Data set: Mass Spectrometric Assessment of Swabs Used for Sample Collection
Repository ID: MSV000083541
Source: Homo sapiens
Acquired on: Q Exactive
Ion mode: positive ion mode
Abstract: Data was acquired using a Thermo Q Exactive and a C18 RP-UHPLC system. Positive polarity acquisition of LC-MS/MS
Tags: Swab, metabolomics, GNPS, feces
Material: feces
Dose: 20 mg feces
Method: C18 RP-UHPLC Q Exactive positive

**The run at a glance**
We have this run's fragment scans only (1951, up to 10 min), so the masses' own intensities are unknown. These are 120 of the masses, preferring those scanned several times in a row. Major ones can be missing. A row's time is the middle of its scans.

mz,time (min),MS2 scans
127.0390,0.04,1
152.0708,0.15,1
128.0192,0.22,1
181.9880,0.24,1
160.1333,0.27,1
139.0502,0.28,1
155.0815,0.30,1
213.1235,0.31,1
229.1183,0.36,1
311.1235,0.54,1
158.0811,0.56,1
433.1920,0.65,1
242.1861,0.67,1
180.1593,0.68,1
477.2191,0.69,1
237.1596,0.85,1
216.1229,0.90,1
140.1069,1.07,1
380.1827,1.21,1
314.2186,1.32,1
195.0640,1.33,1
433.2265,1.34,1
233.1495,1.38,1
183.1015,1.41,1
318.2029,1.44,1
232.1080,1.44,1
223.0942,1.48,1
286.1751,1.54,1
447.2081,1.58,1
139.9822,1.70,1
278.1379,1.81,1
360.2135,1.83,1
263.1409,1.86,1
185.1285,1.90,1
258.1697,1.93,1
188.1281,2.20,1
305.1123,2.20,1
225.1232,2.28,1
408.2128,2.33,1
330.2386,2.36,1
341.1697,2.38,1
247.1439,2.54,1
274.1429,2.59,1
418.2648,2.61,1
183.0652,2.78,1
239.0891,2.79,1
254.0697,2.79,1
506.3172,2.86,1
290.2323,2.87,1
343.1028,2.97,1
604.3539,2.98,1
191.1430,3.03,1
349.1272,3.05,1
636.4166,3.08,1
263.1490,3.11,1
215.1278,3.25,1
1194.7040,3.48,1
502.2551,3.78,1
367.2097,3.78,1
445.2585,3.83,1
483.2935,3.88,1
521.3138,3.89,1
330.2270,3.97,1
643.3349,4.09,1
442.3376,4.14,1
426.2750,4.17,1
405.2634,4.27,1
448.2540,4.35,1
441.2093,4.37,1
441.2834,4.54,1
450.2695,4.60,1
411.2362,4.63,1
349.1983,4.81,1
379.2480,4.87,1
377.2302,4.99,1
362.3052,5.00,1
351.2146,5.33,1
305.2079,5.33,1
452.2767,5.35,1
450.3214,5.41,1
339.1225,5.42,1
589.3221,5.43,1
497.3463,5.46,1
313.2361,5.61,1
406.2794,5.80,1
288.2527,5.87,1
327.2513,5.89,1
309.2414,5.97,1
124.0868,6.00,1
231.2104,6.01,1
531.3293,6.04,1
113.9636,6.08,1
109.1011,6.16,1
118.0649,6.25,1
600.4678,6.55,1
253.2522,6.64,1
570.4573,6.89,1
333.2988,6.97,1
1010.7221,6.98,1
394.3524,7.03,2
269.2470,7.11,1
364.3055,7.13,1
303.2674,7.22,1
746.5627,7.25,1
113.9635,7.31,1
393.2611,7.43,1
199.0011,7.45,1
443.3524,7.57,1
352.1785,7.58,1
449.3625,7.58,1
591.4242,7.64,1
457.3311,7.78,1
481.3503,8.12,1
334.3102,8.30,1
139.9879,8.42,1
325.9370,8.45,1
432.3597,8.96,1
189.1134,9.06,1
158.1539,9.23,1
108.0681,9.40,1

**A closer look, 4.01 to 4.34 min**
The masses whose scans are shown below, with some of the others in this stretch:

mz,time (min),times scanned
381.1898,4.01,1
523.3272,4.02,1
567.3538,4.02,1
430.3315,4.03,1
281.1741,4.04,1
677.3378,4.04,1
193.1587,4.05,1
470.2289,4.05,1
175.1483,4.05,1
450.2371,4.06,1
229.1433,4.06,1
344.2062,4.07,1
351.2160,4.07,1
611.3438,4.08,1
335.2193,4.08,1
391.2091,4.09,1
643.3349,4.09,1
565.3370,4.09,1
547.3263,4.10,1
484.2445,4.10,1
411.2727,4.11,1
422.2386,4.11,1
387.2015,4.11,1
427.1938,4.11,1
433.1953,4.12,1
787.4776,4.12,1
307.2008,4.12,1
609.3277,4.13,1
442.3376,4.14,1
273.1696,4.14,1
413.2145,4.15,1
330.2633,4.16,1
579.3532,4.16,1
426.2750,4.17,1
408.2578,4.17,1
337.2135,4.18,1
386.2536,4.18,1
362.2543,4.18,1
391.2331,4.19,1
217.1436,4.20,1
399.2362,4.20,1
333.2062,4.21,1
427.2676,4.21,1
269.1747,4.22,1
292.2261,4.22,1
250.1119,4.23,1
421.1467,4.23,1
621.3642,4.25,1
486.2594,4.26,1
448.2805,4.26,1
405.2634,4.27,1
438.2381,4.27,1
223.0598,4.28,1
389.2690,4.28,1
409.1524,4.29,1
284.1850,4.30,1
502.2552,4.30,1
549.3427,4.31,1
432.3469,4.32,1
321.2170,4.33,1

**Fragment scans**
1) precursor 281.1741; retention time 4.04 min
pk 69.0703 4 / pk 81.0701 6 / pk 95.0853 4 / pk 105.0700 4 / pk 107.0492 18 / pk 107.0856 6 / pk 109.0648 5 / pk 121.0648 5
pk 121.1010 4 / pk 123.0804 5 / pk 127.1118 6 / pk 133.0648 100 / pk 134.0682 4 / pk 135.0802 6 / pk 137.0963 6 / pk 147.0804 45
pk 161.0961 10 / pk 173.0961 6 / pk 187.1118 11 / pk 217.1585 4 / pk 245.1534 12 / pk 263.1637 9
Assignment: The ion is C16H25O4+.
Fragment ions:
- m/z 81.0701 C6H9+
- m/z 95.0853 C7H11+ (loss of C9H14O4)
- m/z 105.0700 C8H9+ (loss of C8H16O4)
- m/z 107.0492 C7H7O+ (loss of C9H18O3)
- m/z 107.0856 C8H11+ (loss of C8H14O4)
- m/z 109.0648 C7H9O+ (loss of C9H16O3)
- m/z 121.0648 C8H9O+ (loss of C8H16O3)
- m/z 121.1010 C9H13+ (loss of C7H12O4)
- m/z 123.0804 C8H11O+ (loss of C8H14O3)
- m/z 127.1118 C8H15O+ (loss of C8H10O3)
- m/z 133.0648 C9H9O+ (loss of C7H16O3)
- m/z 135.0802 C9H11O+ (loss of C7H14O3)
- m/z 137.0963 C9H13O+ (loss of C7H12O3)
- m/z 147.0804 C10H11O+ (loss of C6H14O3)
- m/z 161.0961 C11H13O+ (loss of C5H12O3)
- m/z 187.1118 C13H15O+
- m/z 245.1534 C16H21O2+ (loss of 2 H2O)
- m/z 263.1637 C16H23O3+ (loss of H2O)

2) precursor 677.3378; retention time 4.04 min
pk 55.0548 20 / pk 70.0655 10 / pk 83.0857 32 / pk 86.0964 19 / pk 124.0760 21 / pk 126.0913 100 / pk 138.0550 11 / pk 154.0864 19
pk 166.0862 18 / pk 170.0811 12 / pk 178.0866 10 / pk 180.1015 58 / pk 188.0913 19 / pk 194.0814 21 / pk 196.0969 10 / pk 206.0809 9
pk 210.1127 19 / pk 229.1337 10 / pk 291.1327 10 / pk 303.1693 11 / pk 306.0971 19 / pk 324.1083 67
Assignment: Fragments with one fitting formula: 154.0864 C8H12NO2+, 124.0760 C7H10NO+, 86.0964 C5H12N+, 83.0857 C6H11+, 70.0655 C4H8N+, 55.0548 C4H7+.

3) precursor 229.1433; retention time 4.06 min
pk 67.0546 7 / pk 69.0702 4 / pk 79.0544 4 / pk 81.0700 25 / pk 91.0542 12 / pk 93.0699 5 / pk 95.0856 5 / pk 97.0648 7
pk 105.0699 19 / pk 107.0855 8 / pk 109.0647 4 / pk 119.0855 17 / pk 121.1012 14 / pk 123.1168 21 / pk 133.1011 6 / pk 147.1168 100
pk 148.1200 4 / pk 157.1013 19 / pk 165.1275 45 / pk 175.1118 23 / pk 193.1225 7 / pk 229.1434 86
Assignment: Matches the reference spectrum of FA 12:2;O2: C12H20O4, ion [M+H]+. Belongs to fatty acid.
Fragment ions:
- m/z 67.0546 C5H7+ (loss of C7H14O4)
- m/z 69.0702 C5H9+ (loss of C7H12O4)
- m/z 79.0544 C6H7+ (loss of C6H14O4)
- m/z 81.0700 C6H9+ (loss of C6H12O4)
- m/z 91.0542 C7H7+
- m/z 93.0699 C7H9+ (loss of C5H12O4)
- m/z 95.0856 C7H11+ (loss of C5H10O4)
- m/z 97.0648 C6H9O+ (loss of C6H12O3)
- m/z 105.0699 C8H9+
- m/z 107.0855 C8H11+ (loss of C4H10O4)
- m/z 109.0647 C7H9O+ (loss of C5H12O3)
- m/z 119.0855 C9H11+
- m/z 121.1012 C9H13+ (loss of C3H8O4)
- m/z 123.1168 C9H15+ (loss of C3H6O4)
- m/z 133.1011 C10H13+
- m/z 147.1168 C11H15+
- m/z 157.1013 C12H13+
- m/z 165.1275 C11H17O+ (loss of CH2O2 + H2O)
- m/z 175.1118 C12H15O+ (loss of 3 H2O)
- m/z 193.1225 C12H17O2+ (loss of 2 H2O)
- m/z 229.1434 C12H21O4+ precursor

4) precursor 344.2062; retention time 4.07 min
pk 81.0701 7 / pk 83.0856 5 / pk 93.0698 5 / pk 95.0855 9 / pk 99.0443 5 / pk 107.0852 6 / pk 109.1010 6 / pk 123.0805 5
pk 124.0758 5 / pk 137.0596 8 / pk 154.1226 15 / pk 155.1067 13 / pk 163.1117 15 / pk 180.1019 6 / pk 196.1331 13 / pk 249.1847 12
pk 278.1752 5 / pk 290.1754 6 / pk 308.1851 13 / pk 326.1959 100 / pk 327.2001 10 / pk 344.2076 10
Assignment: Likely formula C17H29NO6 ([M+H]+, ion C17H30NO6+).
Fragment ions:
- m/z 81.0701 C6H9+
- m/z 83.0856 C6H11+
- m/z 93.0698 C7H9+
- m/z 95.0855 C7H11+
- m/z 99.0443 C5H7O2+
- m/z 107.0852 C8H11+
- m/z 109.1010 C8H13+
- m/z 123.0805 C8H11O+
- m/z 124.0758 C7H10NO+
- m/z 137.0596 C8H9O2+
- m/z 154.1226 C9H16NO+ (loss of C8H14O5)
- m/z 155.1067 C9H15O2+ (loss of C8H15NO4)
- m/z 163.1117 C11H15O+ (loss of C6H15NO5)
- m/z 180.1019 C10H14NO2+ (loss of C7H16O4)
- m/z 196.1331 C11H18NO2+ (loss of C6H12O4)
- m/z 249.1847 C16H25O2+ (loss of CH5NO4)
- m/z 278.1752 C16H24NO3+
- m/z 290.1754 C17H24NO3+ (loss of 3 H2O)
- m/z 308.1851 C17H26NO4+ (loss of 2 H2O)
- m/z 326.1959 C17H28NO5+ (loss of H2O)
- m/z 344.2076 C17H30NO6+ precursor

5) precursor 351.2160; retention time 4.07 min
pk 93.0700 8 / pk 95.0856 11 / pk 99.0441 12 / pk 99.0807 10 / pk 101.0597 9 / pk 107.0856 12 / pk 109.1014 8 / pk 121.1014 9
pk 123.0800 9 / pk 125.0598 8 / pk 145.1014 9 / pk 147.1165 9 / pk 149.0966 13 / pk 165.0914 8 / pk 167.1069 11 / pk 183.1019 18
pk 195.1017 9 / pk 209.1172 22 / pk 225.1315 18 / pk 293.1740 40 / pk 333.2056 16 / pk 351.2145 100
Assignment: The ion is C20H31O5+.
Fragment ions:
- m/z 93.0700 C7H9+
- m/z 95.0856 C7H11+
- m/z 99.0441 C5H7O2+
- m/z 99.0807 C6H11O+
- m/z 101.0597 C5H9O2+
- m/z 107.0856 C8H11+
- m/z 109.1014 C8H13+
- m/z 121.1014 C9H13+
- m/z 123.0800 C8H11O+
- m/z 125.0598 C7H9O2+
- m/z 145.1014 C11H13+
- m/z 147.1165 C11H15+
- m/z 149.0966 C10H13O+
- m/z 165.0914 C10H13O2+ (loss of C10H18O3)
- m/z 167.1069 C10H15O2+ (loss of C10H16O3)
- m/z 183.1019 C10H15O3+ (loss of C10H16O2)
- m/z 195.1017 C11H15O3+ (loss of C9H16O2)
- m/z 209.1172 C12H17O3+ (loss of C8H14O2)
- m/z 293.1740 C17H25O4+ (loss of C3H6O)
- m/z 333.2056 C20H29O4+ (loss of H2O)
- m/z 351.2145 C20H31O5+ precursor

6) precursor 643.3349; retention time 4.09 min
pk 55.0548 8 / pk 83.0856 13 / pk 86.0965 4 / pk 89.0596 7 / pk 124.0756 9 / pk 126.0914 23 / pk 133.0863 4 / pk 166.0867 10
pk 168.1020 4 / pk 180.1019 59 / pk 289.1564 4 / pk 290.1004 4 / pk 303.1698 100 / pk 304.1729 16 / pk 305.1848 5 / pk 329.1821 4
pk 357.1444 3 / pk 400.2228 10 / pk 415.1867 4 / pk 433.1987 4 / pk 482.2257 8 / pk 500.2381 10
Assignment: Likely formula C33H46N4O9 ([M+H]+, ion C33H47N4O9+).
Fragment ions:
- m/z 55.0548 C4H7+
- m/z 83.0856 C6H11+
- m/z 86.0965 C5H12N+
- m/z 124.0756 C7H10NO+
- m/z 126.0914 C7H12NO+
- m/z 166.0867 C9H12NO2+
- m/z 168.1020 C9H14NO2+
- m/z 180.1019 C10H14NO2+
- m/z 289.1564 C16H21N2O3+
- m/z 303.1698 C17H23N2O3+
- m/z 305.1848 C17H25N2O3+
- m/z 400.2228 C22H30N3O4+
- m/z 415.1867 C22H27N2O6+
- m/z 500.2381 C26H34N3O7+ (loss of C7H13NO2)

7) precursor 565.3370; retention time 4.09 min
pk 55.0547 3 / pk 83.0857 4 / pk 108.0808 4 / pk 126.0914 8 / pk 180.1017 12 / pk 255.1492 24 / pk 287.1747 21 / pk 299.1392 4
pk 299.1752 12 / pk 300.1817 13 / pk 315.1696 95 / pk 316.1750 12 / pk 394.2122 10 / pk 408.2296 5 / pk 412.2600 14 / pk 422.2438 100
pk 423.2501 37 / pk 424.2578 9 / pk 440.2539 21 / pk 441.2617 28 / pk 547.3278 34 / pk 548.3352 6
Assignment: Mass differences fit H2O to 547.3278. Formula candidates: C32H45N4O5+, score 0.13.

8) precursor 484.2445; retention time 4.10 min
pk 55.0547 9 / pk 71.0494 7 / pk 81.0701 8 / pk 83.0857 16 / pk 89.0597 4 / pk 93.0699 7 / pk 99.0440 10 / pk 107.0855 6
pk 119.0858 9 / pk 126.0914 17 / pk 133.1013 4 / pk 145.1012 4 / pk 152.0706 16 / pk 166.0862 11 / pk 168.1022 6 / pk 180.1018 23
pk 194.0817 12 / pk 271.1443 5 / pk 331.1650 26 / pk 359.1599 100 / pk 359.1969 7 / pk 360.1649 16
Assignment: The ion is C26H34N3O6+. Class: Tetrapyrroles and derivatives.
Fragment ions:
- m/z 55.0547 C4H7+
- m/z 71.0494 C4H7O+
- m/z 81.0701 C6H9+
- m/z 83.0857 C6H11+
- m/z 93.0699 C7H9+
- m/z 99.0440 C5H7O2+
- m/z 107.0855 C8H11+
- m/z 119.0858 C9H11+
- m/z 126.0914 C7H12NO+
- m/z 152.0706 C8H10NO2+
- m/z 166.0862 C9H12NO2+
- m/z 168.1022 C9H14NO2+
- m/z 180.1018 C10H14NO2+
- m/z 194.0817 C10H12NO3+
- m/z 271.1443 C16H19N2O2+
- m/z 331.1650 C18H23N2O4+ (loss of C8H11NO2)
- m/z 359.1599 C19H23N2O5+ (loss of C7H11NO)
- m/z 359.1969 C20H27N2O4+ (loss of C6H7NO2)

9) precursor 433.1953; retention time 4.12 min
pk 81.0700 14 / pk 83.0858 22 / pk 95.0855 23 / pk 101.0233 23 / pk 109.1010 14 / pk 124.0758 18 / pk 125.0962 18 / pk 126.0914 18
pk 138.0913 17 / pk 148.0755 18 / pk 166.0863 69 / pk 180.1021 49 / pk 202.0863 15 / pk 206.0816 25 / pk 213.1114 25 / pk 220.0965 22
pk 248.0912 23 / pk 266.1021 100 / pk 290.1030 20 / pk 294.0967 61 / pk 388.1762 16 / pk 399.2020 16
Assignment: Ion formula probably C22H29N2O7+. A better scan would help confirm this.
Fragment ions:
- m/z 81.0700 C6H9+
- m/z 83.0858 C6H11+
- m/z 95.0855 C7H11+
- m/z 101.0233 C4H5O3+
- m/z 109.1010 C8H13+
- m/z 124.0758 C7H10NO+
- m/z 125.0962 C8H13O+
- m/z 126.0914 C7H12NO+
- m/z 138.0913 C8H12NO+
- m/z 148.0755 C9H10NO+
- m/z 166.0863 C9H12NO2+
- m/z 180.1021 C10H14NO2+
- m/z 202.0863 C12H12NO2+
- m/z 206.0816 C11H12NO3+
- m/z 213.1114 C11H17O4+
- m/z 220.0965 C12H14NO3+
- m/z 248.0912 C13H14NO4+ (loss of C9H15NO3)
- m/z 266.1021 C13H16NO5+ (loss of C9H13NO2)
- m/z 290.1030 C15H16NO5+ (loss of C7H13NO2)
- m/z 294.0967 C14H16NO6+ (loss of C8H13NO)
- m/z 388.1762 C21H26NO6+ (loss of CH3NO)
Chance of each structure for C22H28N2O7 [M+H]+:
- CCOC(=O)c1c(C)[nH]c(C(=O)COC(=O)C(C)N2C(=O)C3CCCCC3C2=O)c1C (0.11)
- CCOC(=O)c1[nH]c(C)c(C(=O)COC(=O)C(C)N2C(=O)C3CCCCC3C2=O)c1C (0.03)
- something else (0.86)

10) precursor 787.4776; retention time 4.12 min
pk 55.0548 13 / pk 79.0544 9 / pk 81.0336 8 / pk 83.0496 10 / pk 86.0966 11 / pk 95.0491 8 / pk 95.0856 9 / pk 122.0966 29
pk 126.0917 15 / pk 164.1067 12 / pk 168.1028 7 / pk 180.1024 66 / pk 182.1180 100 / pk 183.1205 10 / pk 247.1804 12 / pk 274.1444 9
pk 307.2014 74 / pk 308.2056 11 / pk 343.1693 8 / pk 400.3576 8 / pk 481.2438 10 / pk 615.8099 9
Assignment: Fragments with one fitting formula: 168.1028 C9H14NO2+, 126.0917 C7H12NO+, 122.0966 C8H12N+, 95.0856 C7H11+, 86.0966 C5H12N+, 83.0496 C5H7O+, 81.0336 C5H5O+, 79.0544 C6H7+, 55.0548 C4H7+.

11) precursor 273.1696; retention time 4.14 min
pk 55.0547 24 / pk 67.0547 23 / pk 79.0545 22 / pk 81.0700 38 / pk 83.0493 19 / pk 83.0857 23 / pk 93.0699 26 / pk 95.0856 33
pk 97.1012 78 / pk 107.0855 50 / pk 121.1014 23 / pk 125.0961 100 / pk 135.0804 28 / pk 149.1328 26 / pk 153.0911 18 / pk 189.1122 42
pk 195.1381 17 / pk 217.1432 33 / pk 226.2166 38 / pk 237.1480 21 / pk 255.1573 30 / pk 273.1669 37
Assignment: Likely formula C14H24O5 ([M+H]+, ion C14H25O5+).
Fragment ions:
- m/z 55.0547 C4H7+
- m/z 67.0547 C5H7+
- m/z 79.0545 C6H7+ (loss of C8H18O5)
- m/z 81.0700 C6H9+ (loss of C8H16O5)
- m/z 83.0493 C5H7O+ (loss of C9H18O4)
- m/z 83.0857 C6H11+ (loss of C8H14O5)
- m/z 93.0699 C7H9+ (loss of C7H16O5)
- m/z 95.0856 C7H11+ (loss of C7H14O5)
- m/z 97.1012 C7H13+ (loss of C7H12O5)
- m/z 107.0855 C8H11+ (loss of C6H14O5)
- m/z 121.1014 C9H13+ (loss of C5H12O5)
- m/z 125.0961 C8H13O+ (loss of C6H12O4)
- m/z 135.0804 C9H11O+
- m/z 149.1328 C11H17+ (loss of C3H8O5)
- m/z 153.0911 C9H13O2+ (loss of C5H12O3)
- m/z 189.1122 C9H17O4+ (loss of C5H8O)
- m/z 195.1381 C12H19O2+ (loss of C2H6O3)
- m/z 217.1432 C11H21O4+ (loss of C3H4O)
- m/z 237.1480 C14H21O3+ (loss of 2 H2O)
- m/z 273.1669 C14H25O5+ precursor

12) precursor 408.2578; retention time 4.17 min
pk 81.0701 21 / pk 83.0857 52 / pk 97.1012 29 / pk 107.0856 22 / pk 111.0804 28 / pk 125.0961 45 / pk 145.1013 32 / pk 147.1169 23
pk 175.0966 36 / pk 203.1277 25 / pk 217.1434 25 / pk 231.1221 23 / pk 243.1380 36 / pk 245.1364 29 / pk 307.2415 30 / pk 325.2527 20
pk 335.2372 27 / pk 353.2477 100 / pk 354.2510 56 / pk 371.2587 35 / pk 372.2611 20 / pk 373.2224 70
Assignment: Mass differences fit H2O + NH3 to 373.2224. Fragments with one fitting formula: 147.1169 C11H15+, 145.1013 C11H13+, 107.0856 C8H11+, 97.1012 C7H13+, 83.0857 C6H11+, 81.0701 C6H9+.

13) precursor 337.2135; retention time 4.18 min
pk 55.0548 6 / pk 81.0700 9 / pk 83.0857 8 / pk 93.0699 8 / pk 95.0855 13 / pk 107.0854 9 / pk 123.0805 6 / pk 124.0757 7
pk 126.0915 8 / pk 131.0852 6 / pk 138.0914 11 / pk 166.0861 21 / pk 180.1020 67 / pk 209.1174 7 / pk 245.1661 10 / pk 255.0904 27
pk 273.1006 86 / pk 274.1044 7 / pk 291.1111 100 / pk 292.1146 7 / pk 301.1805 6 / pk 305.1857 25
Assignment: Fragments with one fitting formula: 131.0852 C10H11+, 126.0915 C7H12NO+, 107.0854 C8H11+, 95.0855 C7H11+, 93.0699 C7H9+, 83.0857 C6H11+, 81.0700 C6H9+, 55.0548 C4H7+.

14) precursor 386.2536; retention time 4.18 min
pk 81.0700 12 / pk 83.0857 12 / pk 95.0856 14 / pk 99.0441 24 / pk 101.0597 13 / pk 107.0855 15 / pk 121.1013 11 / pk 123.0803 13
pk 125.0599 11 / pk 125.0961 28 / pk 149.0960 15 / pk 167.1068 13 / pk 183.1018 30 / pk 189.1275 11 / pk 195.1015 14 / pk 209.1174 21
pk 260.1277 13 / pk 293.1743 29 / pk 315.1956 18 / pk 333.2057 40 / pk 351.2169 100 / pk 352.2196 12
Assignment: Likely formula C20H32O6 ([M+NH4]+, ion C20H36NO6+).
Fragment ions:
- m/z 81.0700 C6H9+
- m/z 83.0857 C6H11+
- m/z 95.0856 C7H11+
- m/z 99.0441 C5H7O2+
- m/z 101.0597 C5H9O2+
- m/z 107.0855 C8H11+
- m/z 121.1013 C9H13+
- m/z 123.0803 C8H11O+
- m/z 125.0599 C7H9O2+
- m/z 125.0961 C8H13O+
- m/z 149.0960 C10H13O+
- m/z 167.1068 C10H15O2+
- m/z 183.1018 C10H15O3+
- m/z 189.1275 C13H17O+
- m/z 195.1015 C11H15O3+ (loss of C9H21NO3)
- m/z 209.1174 C12H17O3+ (loss of C8H19NO3)
- m/z 293.1743 C17H25O4+
- m/z 315.1956 C20H27O3+
- m/z 333.2057 C20H29O4+ (loss of 2 H2O + NH3)
- m/z 351.2169 C20H31O5+ (loss of H2O + NH3)

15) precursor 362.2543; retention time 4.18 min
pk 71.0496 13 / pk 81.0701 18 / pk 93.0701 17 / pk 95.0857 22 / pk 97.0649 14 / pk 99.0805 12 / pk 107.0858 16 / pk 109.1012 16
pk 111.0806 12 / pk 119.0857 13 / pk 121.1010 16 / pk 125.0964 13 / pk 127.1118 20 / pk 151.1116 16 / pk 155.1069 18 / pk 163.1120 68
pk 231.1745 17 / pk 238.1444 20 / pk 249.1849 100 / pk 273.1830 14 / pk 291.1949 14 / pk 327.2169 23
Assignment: Likely formula C18H32O6 ([M+NH4]+, ion C18H36NO6+).
Fragment ions:
- m/z 71.0496 C4H7O+
- m/z 81.0701 C6H9+
- m/z 93.0701 C7H9+
- m/z 95.0857 C7H11+
- m/z 97.0649 C6H9O+
- m/z 99.0805 C6H11O+
- m/z 107.0858 C8H11+
- m/z 109.1012 C8H13+
- m/z 111.0806 C7H11O+
- m/z 119.0857 C9H11+
- m/z 121.1010 C9H13+
- m/z 125.0964 C8H13O+
- m/z 127.1118 C8H15O+
- m/z 151.1116 C10H15O+
- m/z 155.1069 C9H15O2+
- m/z 163.1120 C11H15O+
- m/z 231.1745 C16H23O+
- m/z 249.1849 C16H25O2+
- m/z 291.1949 C18H27O3+
- m/z 327.2169 C18H31O5+ (loss of H2O + NH3)

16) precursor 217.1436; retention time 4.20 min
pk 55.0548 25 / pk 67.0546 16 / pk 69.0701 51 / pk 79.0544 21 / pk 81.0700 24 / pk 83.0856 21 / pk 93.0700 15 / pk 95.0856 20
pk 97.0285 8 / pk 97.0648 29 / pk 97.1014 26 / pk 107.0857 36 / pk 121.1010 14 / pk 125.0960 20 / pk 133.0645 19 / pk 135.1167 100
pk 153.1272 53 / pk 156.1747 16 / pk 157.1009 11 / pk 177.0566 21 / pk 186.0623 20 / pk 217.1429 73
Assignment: The ion is C11H21O4+.
Fragment ions:
- m/z 55.0548 C4H7+ (loss of C7H14O4)
- m/z 67.0546 C5H7+ (loss of C6H14O4)
- m/z 69.0701 C5H9+ (loss of C6H12O4)
- m/z 79.0544 C6H7+
- m/z 81.0700 C6H9+ (loss of C5H12O4)
- m/z 83.0856 C6H11+ (loss of C5H10O4)
- m/z 93.0700 C7H9+
- m/z 95.0856 C7H11+ (loss of C4H10O4)
- m/z 97.0285 C5H5O2+
- m/z 97.0648 C6H9O+ (loss of C5H12O3)
- m/z 97.1014 C7H13+ (loss of C4H8O4)
- m/z 107.0857 C8H11+
- m/z 121.1010 C9H13+
- m/z 125.0960 C8H13O+ (loss of C3H8O3)
- m/z 133.0645 C9H9O+
- m/z 135.1167 C10H15+
- m/z 153.1272 C10H17O+ (loss of CH2O2 + H2O)
- m/z 217.1429 C11H21O4+ precursor

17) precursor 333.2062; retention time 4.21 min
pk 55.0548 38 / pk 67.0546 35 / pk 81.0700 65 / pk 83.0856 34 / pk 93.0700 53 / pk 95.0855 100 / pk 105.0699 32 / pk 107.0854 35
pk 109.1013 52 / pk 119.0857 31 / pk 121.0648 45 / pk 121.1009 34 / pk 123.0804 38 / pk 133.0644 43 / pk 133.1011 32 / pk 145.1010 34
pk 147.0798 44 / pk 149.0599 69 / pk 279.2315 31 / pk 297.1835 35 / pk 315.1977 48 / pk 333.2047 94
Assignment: Comes out with scan 14, and together they fit one molecule, C20H32O6, as [M+NH4]+ there and [M+H-2H2O]+ here. That would make the ion C20H29O4+.
Fragment ions:
- m/z 55.0548 C4H7+
- m/z 67.0546 C5H7+
- m/z 81.0700 C6H9+
- m/z 83.0856 C6H11+
- m/z 93.0700 C7H9+
- m/z 95.0855 C7H11+
- m/z 105.0699 C8H9+
- m/z 107.0854 C8H11+
- m/z 109.1013 C8H13+
- m/z 119.0857 C9H11+
- m/z 121.0648 C8H9O+
- m/z 121.1009 C9H13+
- m/z 123.0804 C8H11O+
- m/z 133.0644 C9H9O+
- m/z 133.1011 C10H13+
- m/z 145.1010 C11H13+ (loss of C9H16O4)
- m/z 147.0798 C10H11O+ (loss of C10H18O3)
- m/z 149.0599 C9H9O2+ (loss of C11H20O2)
- m/z 297.1835 C20H25O2+ (loss of 2 H2O)
- m/z 333.2047 C20H29O4+ precursor

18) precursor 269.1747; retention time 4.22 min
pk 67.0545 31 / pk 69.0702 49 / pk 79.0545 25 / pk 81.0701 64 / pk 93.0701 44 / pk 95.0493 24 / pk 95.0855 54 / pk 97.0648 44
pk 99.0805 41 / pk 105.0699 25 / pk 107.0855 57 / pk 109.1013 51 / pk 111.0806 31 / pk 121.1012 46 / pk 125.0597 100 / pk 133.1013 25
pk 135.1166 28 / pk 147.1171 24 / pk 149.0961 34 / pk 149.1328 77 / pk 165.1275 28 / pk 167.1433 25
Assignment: The ion is C15H25O4+.
Fragment ions:
- m/z 67.0545 C5H7+
- m/z 69.0702 C5H9+
- m/z 79.0545 C6H7+ (loss of C9H18O4)
- m/z 81.0701 C6H9+ (loss of C9H16O4)
- m/z 93.0701 C7H9+ (loss of C8H16O4)
- m/z 95.0493 C6H7O+ (loss of C9H18O3)
- m/z 95.0855 C7H11+ (loss of C8H14O4)
- m/z 97.0648 C6H9O+ (loss of C9H16O3)
- m/z 99.0805 C6H11O+ (loss of C9H14O3)
- m/z 105.0699 C8H9+ (loss of C7H16O4)
- m/z 107.0855 C8H11+ (loss of C7H14O4)
- m/z 109.1013 C8H13+ (loss of C7H12O4)
- m/z 111.0806 C7H11O+ (loss of C8H14O3)
- m/z 121.1012 C9H13+ (loss of C6H12O4)
- m/z 125.0597 C7H9O2+ (loss of C8H16O2)
- m/z 133.1013 C10H13+ (loss of C5H12O4)
- m/z 135.1166 C10H15+ (loss of C5H10O4)
- m/z 147.1171 C11H15+ (loss of C4H10O4)
- m/z 149.0961 C10H13O+ (loss of C5H12O3)
- m/z 149.1328 C11H17+ (loss of C4H8O4)
- m/z 165.1275 C11H17O+ (loss of C4H8O3)
- m/z 167.1433 C11H19O+ (loss of C4H6O3)

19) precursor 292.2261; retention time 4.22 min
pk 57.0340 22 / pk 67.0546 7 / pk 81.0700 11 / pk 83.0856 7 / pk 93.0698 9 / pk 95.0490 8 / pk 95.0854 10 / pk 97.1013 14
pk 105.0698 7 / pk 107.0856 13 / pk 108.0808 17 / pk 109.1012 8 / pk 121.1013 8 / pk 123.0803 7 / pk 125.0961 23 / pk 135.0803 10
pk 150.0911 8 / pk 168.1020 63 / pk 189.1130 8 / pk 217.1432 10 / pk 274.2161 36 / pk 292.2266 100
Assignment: The ion is C18H30NO2+.
Fragment ions:
- m/z 57.0340 C3H5O+
- m/z 67.0546 C5H7+
- m/z 81.0700 C6H9+
- m/z 83.0856 C6H11+
- m/z 93.0698 C7H9+ (loss of C11H21NO2)
- m/z 95.0490 C6H7O+ (loss of C12H23NO)
- m/z 95.0854 C7H11+ (loss of C11H19NO2)
- m/z 97.1013 C7H13+ (loss of C11H17NO2)
- m/z 105.0698 C8H9+ (loss of C10H21NO2)
- m/z 107.0856 C8H11+ (loss of C10H19NO2)
- m/z 108.0808 C7H10N+ (loss of C11H20O2)
- m/z 109.1012 C8H13+ (loss of C10H17NO2)
- m/z 121.1013 C9H13+ (loss of C9H17NO2)
- m/z 123.0803 C8H11O+ (loss of C10H19NO)
- m/z 125.0961 C8H13O+ (loss of C10H17NO)
- m/z 135.0803 C9H11O+ (loss of C9H19NO)
- m/z 150.0911 C9H12NO+ (loss of C9H18O)
- m/z 168.1020 C9H14NO2+ (loss of C9H16)
- m/z 274.2161 C18H28NO+ (loss of H2O)
- m/z 292.2266 C18H30NO2+ precursor

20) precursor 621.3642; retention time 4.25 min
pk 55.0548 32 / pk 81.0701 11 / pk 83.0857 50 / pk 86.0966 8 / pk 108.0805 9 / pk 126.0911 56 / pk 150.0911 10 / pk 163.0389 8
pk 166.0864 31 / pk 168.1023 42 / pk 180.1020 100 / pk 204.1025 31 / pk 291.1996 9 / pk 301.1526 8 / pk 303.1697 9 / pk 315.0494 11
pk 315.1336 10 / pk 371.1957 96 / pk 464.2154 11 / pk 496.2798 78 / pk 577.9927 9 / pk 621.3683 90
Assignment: Ion formula probably C35H49N4O6+.
Fragment ions:
- m/z 55.0548 C4H7+
- m/z 81.0701 C6H9+
- m/z 83.0857 C6H11+
- m/z 86.0966 C5H12N+
- m/z 108.0805 C7H10N+
- m/z 126.0911 C7H12NO+
- m/z 150.0911 C9H12NO+
- m/z 163.0389 C9H7O3+
- m/z 166.0864 C9H12NO2+
- m/z 168.1023 C9H14NO2+
- m/z 180.1020 C10H14NO2+
- m/z 204.1025 C12H14NO2+
- m/z 303.1697 C17H23N2O3+
- m/z 315.0494 C14H9N3O6+•
- m/z 315.1336 C17H19N2O4+
- m/z 371.1957 C21H27N2O4+
- m/z 464.2154 C26H30N3O5+ (loss of C9H19NO)
- m/z 496.2798 C28H38N3O5+ (loss of C7H11NO)
- m/z 621.3683 C35H49N4O6+ precursor

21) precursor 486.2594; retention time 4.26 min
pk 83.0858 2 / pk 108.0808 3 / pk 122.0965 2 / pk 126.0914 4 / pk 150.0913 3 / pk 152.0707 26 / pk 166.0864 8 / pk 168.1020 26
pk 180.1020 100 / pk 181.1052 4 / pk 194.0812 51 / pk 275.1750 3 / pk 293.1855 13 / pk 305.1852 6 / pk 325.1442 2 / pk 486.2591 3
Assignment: Likely formula C26H35N3O6 ([M+H]+, ion C26H36N3O6+).
Fragment ions:
- m/z 152.0707 C8H10NO2+
- m/z 166.0864 C9H12NO2+
- m/z 168.1020 C9H14NO2+
- m/z 180.1020 C10H14NO2+
- m/z 194.0812 C10H12NO3+
- m/z 293.1855 C16H25N2O3+ (loss of C10H11NO3)
- m/z 305.1852 C17H25N2O3+ (loss of C9H11NO3)
- m/z 486.2591 C26H36N3O6+ precursor
Chance of each structure for C26H35N3O6 [M+H]+:
- CCC1C(=O)NC(Cc2[nH]c(Cc3[nH]c(C=O)c(C)c3CCC(=O)O)c(CCC(=O)O)c2C)C1C (in silico) (0.12)
- something else (0.88)

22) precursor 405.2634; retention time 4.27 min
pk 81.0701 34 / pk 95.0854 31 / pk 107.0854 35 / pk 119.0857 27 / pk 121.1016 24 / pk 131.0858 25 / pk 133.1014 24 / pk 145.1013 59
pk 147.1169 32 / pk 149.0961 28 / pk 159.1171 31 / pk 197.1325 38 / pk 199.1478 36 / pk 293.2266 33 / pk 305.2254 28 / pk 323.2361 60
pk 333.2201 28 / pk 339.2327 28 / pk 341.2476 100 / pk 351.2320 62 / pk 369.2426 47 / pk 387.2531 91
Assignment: Likely formula C24H36O5 ([M+H]+, ion C24H37O5+). Class: Steroids and steroid derivatives.
Fragment ions:
- m/z 81.0701 C6H9+
- m/z 95.0854 C7H11+
- m/z 107.0854 C8H11+
- m/z 119.0857 C9H11+
- m/z 121.1016 C9H13+
- m/z 131.0858 C10H11+
- m/z 133.1014 C10H13+
- m/z 145.1013 C11H13+
- m/z 147.1169 C11H15+
- m/z 149.0961 C10H13O+
- m/z 159.1171 C12H15+
- m/z 197.1325 C15H17+
- m/z 199.1478 C15H19+
- m/z 293.2266 C22H29+
- m/z 305.2254 C23H29+
- m/z 323.2361 C23H31O+
- m/z 333.2201 C24H29O+
- m/z 339.2327 C23H31O2+
- m/z 341.2476 C23H33O2+ (loss of CH2O2 + H2O)
- m/z 351.2320 C24H31O2+ (loss of 3 H2O)
- m/z 369.2426 C24H33O3+ (loss of 2 H2O)
- m/z 387.2531 C24H35O4+ (loss of H2O)

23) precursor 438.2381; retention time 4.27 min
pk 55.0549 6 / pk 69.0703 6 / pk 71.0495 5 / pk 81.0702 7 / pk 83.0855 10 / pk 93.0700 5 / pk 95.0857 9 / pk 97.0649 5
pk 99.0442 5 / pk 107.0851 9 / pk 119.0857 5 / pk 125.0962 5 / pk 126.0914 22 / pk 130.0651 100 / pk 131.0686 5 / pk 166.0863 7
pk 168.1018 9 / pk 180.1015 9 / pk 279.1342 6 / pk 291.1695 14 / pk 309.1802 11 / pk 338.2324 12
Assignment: The ion is C25H32N3O4+.
Fragment ions:
- m/z 55.0549 C4H7+
- m/z 69.0703 C5H9+
- m/z 71.0495 C4H7O+
- m/z 81.0702 C6H9+
- m/z 83.0855 C6H11+
- m/z 93.0700 C7H9+
- m/z 95.0857 C7H11+
- m/z 97.0649 C6H9O+
- m/z 99.0442 C5H7O2+
- m/z 107.0851 C8H11+
- m/z 119.0857 C9H11+
- m/z 125.0962 C8H13O+
- m/z 126.0914 C7H12NO+
- m/z 130.0651 C9H8N+
- m/z 166.0863 C9H12NO2+
- m/z 168.1018 C9H14NO2+
- m/z 180.1015 C10H14NO2+
- m/z 279.1342 C14H19N2O4+ (loss of C11H13N)
- m/z 291.1695 C16H23N2O3+ (loss of C9H9NO)
- m/z 309.1802 C16H25N2O4+ (loss of C9H7N)

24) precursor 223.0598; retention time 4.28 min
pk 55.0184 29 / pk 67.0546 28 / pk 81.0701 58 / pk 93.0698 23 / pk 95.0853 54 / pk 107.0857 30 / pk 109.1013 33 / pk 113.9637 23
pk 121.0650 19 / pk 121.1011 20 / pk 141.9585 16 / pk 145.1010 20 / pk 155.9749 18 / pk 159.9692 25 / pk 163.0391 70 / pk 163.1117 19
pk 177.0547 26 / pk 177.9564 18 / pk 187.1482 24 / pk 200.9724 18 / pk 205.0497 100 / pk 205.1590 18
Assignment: The ion is C11H11O5+.

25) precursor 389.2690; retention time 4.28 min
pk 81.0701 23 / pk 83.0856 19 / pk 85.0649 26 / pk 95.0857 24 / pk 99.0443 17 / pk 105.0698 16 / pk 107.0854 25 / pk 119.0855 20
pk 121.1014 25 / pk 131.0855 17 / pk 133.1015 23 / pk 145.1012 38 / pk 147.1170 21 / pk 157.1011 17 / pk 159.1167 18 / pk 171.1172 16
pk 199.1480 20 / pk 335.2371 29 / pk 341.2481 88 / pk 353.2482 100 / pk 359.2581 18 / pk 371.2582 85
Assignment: Likely formula C24H40O6 ([M+H-2H2O]+, ion C24H37O4+). Class: Steroids and steroid derivatives.
Fragment ions:
- m/z 81.0701 C6H9+
- m/z 83.0856 C6H11+
- m/z 85.0649 C5H9O+
- m/z 95.0857 C7H11+
- m/z 99.0443 C5H7O2+
- m/z 105.0698 C8H9+
- m/z 107.0854 C8H11+
- m/z 119.0855 C9H11+
- m/z 121.1014 C9H13+
- m/z 131.0855 C10H11+
- m/z 133.1015 C10H13+
- m/z 145.1012 C11H13+
- m/z 147.1170 C11H15+
- m/z 157.1011 C12H13+
- m/z 159.1167 C12H15+
- m/z 171.1172 C13H15+
- m/z 199.1480 C15H19+ (loss of C9H18O4)
- m/z 335.2371 C24H31O+ (loss of 3 H2O)
- m/z 341.2481 C23H33O2+ (loss of CH4O2)
- m/z 353.2482 C24H33O2+ (loss of 2 H2O)
- m/z 359.2581 C23H35O3+ (loss of CH2O)
- m/z 371.2582 C24H35O3+ (loss of H2O)
Chance of each structure:
- 3beta,7alpha,12alpha-Trihydroxychol-5-en-24-oic Acid, CC(CCC(=O)O)C1CCC2C3C(O)C=C4CC(O)CCC4(C)C3CC(O)C12C as [M+H-H2O]+ (0.11)
- CC(CCC(=O)O)C1CCC2C3C(O)C(O)C4CC(O)CCC4(C)C3CC(O)C12C as [M+H-2H2O]+ (0.05)
- CC(CCC(=O)O)C1CCC2C3C(=O)C(O)C4CC(O)CCC4(C)C3CCC12C as [M+H-H2O]+ (0.04)
- something else (0.80)

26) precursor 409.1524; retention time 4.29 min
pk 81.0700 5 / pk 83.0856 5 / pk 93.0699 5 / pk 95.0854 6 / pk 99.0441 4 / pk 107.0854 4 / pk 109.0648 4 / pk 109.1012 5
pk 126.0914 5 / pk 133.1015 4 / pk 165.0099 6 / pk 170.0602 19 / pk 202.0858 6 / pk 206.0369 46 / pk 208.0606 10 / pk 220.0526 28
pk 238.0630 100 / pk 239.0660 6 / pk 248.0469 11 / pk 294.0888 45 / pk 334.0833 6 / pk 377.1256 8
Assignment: [M+H]+ of C20H25ClN2O5. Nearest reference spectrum amlodipine, O=C(OC)C1=C(C)NC(COCCN)=C(C(=O)OCC)C1c1ccccc1Cl; the fit is partial, so an isomer is as likely. Class: Pyridines and derivatives.
Fragment ions:
- m/z 165.0099 C9H6ClO+
- m/z 170.0602 C11H8NO+
- m/z 202.0858 C12H12NO2+
- m/z 206.0369 C11H9ClNO+
- m/z 208.0606 C10H10NO4+
- m/z 220.0526 C12H11ClNO+ (loss of C8H15NO4)
- m/z 238.0630 C12H13ClNO2+ (loss of C8H13NO3)
- m/z 248.0469 C13H11ClNO2+ (loss of C7H15NO3)
- m/z 294.0888 C15H17ClNO3+ (loss of C5H9NO2)
- m/z 334.0833 C17H17ClNO4+ (loss of C3H9NO)
- m/z 377.1256 C19H22ClN2O4+ (loss of CH4O)

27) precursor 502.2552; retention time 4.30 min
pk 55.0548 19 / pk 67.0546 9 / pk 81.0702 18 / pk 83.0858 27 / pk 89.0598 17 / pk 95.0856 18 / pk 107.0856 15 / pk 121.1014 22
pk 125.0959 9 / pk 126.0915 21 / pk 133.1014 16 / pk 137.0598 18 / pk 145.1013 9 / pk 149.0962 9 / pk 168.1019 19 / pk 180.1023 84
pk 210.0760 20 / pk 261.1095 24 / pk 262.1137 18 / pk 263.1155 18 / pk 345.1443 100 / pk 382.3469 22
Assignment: Fragments with one fitting formula: 145.1013 C11H13+, 133.1014 C10H13+, 126.0915 C7H12NO+, 121.1014 C9H13+, 107.0856 C8H11+, 95.0856 C7H11+, 89.0598 C4H9O2+, 83.0858 C6H11+, 81.0702 C6H9+, 67.0546 C5H7+, 55.0548 C4H7+.

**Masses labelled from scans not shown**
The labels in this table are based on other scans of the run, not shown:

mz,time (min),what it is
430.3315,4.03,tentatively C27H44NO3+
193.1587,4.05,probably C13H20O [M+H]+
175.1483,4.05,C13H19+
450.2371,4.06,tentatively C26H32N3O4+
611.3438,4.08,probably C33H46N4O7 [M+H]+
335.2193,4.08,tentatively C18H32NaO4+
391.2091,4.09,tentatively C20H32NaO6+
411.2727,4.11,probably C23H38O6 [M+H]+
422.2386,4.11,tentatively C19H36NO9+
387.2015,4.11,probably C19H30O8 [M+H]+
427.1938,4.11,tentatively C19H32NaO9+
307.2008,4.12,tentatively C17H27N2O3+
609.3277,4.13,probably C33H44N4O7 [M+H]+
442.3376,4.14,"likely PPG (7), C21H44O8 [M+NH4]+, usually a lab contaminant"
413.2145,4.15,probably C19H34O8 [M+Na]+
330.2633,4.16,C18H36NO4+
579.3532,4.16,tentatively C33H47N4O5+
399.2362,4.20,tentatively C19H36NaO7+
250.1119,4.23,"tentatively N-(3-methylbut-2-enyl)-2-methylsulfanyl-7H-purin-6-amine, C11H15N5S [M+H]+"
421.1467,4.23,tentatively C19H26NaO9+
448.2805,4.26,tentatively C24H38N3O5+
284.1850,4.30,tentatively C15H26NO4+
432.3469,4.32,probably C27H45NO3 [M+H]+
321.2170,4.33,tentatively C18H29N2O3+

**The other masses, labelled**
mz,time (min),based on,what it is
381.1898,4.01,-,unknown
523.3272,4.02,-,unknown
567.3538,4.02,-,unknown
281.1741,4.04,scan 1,C16H25O4+
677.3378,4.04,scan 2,unknown
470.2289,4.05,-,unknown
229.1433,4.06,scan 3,"putatively FA 12:2;O2, C12H20O4 [M+H]+"
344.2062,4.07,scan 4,probably C17H29NO6 [M+H]+
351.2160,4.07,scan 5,C20H31O5+
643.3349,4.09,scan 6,probably C33H46N4O9 [M+H]+
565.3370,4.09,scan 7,unknown
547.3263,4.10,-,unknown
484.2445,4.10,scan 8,C26H34N3O6+
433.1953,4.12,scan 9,tentatively C22H29N2O7+
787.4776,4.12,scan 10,unknown
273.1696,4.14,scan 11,probably C14H24O5 [M+H]+
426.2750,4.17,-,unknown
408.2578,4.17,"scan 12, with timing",probably [M+NH4]+ of the molecule that gives 413.2145 (C19H34O8)
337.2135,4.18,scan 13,unknown
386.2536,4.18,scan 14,probably C20H32O6 [M+NH4]+
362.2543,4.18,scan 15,probably C18H32O6 [M+NH4]+
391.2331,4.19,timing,probably [M+H]+ of the molecule that gives 413.2145 (C19H34O8)
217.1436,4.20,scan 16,C11H21O4+
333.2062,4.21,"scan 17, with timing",probably [M+H-2H2O]+ of the molecule that gives 386.2536 (C20H32O6)
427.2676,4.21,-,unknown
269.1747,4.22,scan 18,C15H25O4+
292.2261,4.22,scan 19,C18H30NO2+
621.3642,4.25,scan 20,tentatively C35H49N4O6+
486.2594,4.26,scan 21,probably C26H35N3O6 [M+H]+
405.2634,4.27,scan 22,probably C24H36O5 [M+H]+
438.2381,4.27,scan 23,C25H32N3O4+
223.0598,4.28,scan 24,probably C11H11O5+
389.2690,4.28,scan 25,probably C24H40O6 [M+H-2H2O]+
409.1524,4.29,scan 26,"tentatively amlodipine or an isomer, C20H25ClN2O5 [M+H]+"
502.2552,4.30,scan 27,unknown
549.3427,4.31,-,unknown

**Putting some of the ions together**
- At 4.15 min, 3 masses probably come from one molecule, C19H34O8: 413.2145 [M+Na]+, 391.2331 [M+H]+ and 408.2578 [M+NH4]+.
- At 4.18 min, 2 masses probably come from one molecule, C20H32O6: 386.2536 [M+NH4]+ and 333.2062 [M+H-2H2O]+.